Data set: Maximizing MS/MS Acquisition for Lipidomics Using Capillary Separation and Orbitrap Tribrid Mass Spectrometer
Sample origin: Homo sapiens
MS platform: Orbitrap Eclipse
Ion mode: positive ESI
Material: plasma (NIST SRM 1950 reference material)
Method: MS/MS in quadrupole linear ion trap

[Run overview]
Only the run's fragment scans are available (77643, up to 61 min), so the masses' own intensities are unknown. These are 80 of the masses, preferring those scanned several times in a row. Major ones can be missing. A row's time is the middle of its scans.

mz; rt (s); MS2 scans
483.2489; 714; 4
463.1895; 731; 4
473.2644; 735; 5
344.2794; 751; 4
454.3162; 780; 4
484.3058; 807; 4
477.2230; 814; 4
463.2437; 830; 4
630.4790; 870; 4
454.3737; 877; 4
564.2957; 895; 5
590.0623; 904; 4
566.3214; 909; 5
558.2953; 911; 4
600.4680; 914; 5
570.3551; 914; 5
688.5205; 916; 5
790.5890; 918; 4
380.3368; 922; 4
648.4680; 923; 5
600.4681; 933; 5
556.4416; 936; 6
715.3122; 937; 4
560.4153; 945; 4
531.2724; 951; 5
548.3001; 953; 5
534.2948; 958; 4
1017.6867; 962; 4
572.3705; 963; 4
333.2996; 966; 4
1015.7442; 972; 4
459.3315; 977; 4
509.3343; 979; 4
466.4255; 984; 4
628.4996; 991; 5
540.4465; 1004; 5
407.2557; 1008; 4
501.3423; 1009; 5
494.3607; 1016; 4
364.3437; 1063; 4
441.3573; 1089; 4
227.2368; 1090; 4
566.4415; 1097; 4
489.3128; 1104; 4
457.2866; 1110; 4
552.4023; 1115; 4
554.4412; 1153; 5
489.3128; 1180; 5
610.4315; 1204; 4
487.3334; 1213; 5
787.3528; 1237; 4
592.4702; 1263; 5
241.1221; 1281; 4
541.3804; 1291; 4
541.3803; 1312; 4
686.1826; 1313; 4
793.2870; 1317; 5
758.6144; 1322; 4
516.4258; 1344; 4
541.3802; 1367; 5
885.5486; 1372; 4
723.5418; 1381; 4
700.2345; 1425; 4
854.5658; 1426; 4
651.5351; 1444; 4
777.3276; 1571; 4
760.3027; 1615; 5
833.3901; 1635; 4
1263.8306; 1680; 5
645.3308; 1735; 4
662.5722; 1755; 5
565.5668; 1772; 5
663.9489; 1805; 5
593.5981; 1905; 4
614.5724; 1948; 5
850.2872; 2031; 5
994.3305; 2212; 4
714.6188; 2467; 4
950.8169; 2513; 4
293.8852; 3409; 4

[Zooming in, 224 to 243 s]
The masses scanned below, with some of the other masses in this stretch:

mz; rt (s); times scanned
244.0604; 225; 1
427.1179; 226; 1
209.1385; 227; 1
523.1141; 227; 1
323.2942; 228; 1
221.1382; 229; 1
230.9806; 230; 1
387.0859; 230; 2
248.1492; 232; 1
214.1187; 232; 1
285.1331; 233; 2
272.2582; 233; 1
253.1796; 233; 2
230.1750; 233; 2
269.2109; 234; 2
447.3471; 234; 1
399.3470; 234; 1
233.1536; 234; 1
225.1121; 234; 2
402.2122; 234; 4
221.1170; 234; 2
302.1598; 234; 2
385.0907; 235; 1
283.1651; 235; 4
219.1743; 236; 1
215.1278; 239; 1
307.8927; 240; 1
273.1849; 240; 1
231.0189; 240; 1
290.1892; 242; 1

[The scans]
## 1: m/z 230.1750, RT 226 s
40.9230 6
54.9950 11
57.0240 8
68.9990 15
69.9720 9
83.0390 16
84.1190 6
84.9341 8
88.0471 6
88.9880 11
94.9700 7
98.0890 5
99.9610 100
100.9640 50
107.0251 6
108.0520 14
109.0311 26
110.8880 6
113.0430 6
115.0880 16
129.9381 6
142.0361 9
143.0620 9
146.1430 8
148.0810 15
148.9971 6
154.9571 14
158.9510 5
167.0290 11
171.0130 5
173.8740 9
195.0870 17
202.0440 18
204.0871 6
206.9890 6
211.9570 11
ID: Best ion formula, uncertain: C12H24NO3+. Some main peaks are unassigned, so the spectrum may be mixed.

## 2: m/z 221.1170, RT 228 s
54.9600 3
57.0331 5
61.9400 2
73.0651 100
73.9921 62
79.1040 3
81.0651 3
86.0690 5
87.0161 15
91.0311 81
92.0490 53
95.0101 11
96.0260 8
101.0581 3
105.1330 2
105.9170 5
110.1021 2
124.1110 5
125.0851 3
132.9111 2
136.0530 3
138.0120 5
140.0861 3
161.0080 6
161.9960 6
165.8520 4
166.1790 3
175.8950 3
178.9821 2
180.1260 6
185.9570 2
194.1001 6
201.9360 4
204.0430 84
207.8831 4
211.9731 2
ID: Best ion formula, uncertain: C13H17O3+. Some main peaks are unassigned, so the spectrum may be mixed.

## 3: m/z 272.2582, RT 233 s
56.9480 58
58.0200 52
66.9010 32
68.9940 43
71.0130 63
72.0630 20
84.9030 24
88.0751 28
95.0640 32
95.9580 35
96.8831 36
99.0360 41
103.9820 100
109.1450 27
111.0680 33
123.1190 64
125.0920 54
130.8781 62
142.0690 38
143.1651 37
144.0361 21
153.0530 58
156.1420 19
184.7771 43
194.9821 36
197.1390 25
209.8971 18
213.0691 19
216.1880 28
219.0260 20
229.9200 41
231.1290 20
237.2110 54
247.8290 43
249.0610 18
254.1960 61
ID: Best ion formula, uncertain: C16H34NO2+. Some main peaks are unassigned, so the spectrum may be mixed.

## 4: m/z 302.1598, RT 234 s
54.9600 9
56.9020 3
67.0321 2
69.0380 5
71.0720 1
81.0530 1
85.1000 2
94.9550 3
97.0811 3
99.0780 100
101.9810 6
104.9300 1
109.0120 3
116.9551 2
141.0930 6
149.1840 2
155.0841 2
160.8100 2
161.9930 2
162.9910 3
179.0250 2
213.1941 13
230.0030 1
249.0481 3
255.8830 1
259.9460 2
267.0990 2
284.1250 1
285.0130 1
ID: Composition C14H24NO6+; not identified further. This scan alone may not settle the call. Some main peaks are unassigned, so the spectrum may be mixed.

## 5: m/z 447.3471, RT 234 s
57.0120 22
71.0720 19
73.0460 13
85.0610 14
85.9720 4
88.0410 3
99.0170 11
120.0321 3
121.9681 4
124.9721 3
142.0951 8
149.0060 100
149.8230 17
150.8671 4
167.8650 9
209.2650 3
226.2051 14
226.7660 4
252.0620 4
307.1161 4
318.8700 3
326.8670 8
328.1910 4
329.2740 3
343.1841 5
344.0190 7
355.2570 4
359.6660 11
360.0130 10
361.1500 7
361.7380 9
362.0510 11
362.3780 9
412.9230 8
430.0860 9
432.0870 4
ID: Best ion formula, uncertain: C28H47O4+. Some main peaks are unassigned, so the spectrum may be mixed.

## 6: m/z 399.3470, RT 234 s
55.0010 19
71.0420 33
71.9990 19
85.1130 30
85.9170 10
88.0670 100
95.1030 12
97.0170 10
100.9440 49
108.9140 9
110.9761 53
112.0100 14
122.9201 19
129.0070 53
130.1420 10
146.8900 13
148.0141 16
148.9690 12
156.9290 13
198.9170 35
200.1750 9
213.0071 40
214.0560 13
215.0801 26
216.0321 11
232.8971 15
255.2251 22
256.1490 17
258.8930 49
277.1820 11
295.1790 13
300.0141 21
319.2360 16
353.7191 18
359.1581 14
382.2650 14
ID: Best ion formula, uncertain: C24H47O4+. Some main peaks are unassigned, so the spectrum may be mixed.

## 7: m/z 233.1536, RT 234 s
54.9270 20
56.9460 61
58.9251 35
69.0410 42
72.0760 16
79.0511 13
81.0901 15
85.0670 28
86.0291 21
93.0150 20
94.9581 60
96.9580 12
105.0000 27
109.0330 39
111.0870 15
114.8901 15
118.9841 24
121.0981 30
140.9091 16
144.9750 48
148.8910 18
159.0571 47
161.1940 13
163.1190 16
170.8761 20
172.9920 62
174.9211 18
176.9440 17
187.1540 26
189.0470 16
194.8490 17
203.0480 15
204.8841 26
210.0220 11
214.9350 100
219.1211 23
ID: Best ion formula, uncertain: C15H21O2+. Some main peaks are unassigned, so the spectrum may be mixed.

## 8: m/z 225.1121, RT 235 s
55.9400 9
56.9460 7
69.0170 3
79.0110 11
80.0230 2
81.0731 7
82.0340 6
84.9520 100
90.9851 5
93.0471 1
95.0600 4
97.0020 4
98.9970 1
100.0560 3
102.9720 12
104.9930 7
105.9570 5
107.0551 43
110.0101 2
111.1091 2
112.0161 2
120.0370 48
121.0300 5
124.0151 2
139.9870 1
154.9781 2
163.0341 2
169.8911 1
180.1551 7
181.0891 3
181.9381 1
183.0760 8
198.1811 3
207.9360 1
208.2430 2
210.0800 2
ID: Composition C12H17O4+; not identified further. This scan alone may not settle the call. Some main peaks are unassigned, so the spectrum may be mixed.

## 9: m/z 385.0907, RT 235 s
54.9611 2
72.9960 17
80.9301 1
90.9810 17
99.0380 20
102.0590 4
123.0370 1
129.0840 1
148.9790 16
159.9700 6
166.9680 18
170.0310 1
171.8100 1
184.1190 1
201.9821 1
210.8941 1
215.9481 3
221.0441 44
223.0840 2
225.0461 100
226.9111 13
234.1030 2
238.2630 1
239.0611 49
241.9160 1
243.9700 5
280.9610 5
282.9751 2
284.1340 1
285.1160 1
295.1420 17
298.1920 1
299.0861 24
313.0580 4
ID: Likely siloxane background ion. This scan alone may not settle the call.

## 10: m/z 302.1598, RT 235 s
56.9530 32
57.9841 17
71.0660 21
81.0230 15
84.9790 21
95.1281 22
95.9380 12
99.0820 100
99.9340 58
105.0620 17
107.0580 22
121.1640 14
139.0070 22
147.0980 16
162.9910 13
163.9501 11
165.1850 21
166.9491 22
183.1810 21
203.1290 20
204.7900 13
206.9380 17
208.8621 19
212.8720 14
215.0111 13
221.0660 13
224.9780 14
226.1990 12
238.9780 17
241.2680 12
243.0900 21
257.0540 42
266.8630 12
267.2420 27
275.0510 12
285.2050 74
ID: Composition C14H24NO6+; not identified further. This scan alone may not settle the call. Some main peaks are unassigned, so the spectrum may be mixed.

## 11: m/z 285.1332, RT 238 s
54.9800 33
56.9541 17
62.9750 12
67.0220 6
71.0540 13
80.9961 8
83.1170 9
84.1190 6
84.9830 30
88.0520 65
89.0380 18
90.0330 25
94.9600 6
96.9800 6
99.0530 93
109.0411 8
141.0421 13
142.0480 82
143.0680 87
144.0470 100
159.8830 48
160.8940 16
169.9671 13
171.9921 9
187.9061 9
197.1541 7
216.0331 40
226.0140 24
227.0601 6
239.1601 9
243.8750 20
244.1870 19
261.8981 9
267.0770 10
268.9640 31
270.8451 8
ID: The ion at 143.0680 would be the monomer if this is a proton-bound dimer. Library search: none. Formula: undetermined.

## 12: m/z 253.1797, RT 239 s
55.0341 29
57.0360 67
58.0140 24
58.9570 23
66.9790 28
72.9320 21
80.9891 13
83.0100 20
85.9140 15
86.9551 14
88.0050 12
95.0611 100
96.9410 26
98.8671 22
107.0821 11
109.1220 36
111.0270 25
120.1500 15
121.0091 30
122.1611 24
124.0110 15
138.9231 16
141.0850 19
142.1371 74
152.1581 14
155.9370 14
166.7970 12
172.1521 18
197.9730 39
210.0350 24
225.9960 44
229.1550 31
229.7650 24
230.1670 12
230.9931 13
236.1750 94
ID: Best ion formula, uncertain: C15H25O3+. Another ion of the same compound would help confirm this. Some main peaks are unassigned, so the spectrum may be mixed.

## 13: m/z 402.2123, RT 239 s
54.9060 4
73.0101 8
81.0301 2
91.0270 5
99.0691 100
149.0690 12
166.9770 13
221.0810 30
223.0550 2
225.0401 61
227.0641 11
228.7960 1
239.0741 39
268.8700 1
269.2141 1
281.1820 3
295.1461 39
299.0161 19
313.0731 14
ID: Likely siloxane background ion. This scan alone may not settle the call.

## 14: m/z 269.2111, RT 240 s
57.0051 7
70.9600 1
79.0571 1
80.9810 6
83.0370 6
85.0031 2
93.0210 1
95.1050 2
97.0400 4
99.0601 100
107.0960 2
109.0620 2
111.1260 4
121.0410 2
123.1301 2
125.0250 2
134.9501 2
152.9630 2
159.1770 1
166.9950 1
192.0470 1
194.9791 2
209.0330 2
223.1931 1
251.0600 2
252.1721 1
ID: Composition C16H29O3+; not identified further. This scan alone may not settle the call. Some main peaks are unassigned, so the spectrum may be mixed.

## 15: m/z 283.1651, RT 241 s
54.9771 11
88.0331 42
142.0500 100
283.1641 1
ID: Best ion formula, uncertain: C14H23N2O4+. This scan alone may not settle the call.
Assigned peaks:
- 142.0500: C6H8NO3+ (C8H15NO lost)
- 283.1641: C14H23N2O4+ (precursor)
Chance of each structure for C7H11NO2 [2M+H]+:
- 1-morpholin-4-ylprop-2-en-1-one, C=CC(=O)N1CCOCC1, p=24%
- other, p=76%

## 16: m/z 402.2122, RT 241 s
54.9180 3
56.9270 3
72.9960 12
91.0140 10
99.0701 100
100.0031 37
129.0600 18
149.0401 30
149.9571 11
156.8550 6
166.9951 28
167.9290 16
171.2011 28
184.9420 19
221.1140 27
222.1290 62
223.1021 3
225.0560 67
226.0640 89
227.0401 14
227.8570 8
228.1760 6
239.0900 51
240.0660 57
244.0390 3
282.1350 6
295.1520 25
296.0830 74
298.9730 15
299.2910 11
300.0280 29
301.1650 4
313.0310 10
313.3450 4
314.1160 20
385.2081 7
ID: Likely siloxane background ion. This scan alone may not settle the call.

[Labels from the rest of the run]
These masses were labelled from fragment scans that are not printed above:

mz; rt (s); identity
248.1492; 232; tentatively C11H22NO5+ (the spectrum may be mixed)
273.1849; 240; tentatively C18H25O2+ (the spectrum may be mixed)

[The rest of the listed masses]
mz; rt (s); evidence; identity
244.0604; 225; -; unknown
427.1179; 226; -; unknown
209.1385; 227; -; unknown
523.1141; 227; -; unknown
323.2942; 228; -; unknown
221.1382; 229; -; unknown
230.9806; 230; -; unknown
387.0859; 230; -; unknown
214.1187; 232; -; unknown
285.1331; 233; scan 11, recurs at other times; unknown (perhaps background, or a peak's tail)
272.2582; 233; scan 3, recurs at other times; tentatively C16H34NO2+ (the spectrum may be mixed) (perhaps background, or a peak's tail)
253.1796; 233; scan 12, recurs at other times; tentatively C15H25O3+ (the spectrum may be mixed) (perhaps background, or a peak's tail)
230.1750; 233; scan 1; tentatively C12H24NO3+ (the spectrum may be mixed)
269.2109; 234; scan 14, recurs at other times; probably C16H29O3+ (the spectrum may be mixed) (perhaps background, or a peak's tail)
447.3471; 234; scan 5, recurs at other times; tentatively C28H47O4+ (the spectrum may be mixed) (perhaps background, or a peak's tail)
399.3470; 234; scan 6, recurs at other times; tentatively C24H47O4+ (the spectrum may be mixed) (perhaps background, or a peak's tail)
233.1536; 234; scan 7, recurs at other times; tentatively C15H21O2+ (the spectrum may be mixed) (perhaps background, or a peak's tail)
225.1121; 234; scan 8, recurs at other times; probably C12H17O4+ (the spectrum may be mixed) (perhaps background, or a peak's tail)
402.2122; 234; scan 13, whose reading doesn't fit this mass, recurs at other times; unknown (perhaps background, or a peak's tail)
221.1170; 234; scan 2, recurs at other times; tentatively C13H17O3+ (the spectrum may be mixed) (perhaps background, or a peak's tail)
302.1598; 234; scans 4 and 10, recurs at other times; probably C14H24NO6+ (the spectrum may be mixed) (perhaps background, or a peak's tail)
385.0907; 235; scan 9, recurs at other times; probably a siloxane background ion (perhaps background, or a peak's tail)
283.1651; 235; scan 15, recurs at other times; tentatively C14H23N2O4+ (perhaps background, or a peak's tail)
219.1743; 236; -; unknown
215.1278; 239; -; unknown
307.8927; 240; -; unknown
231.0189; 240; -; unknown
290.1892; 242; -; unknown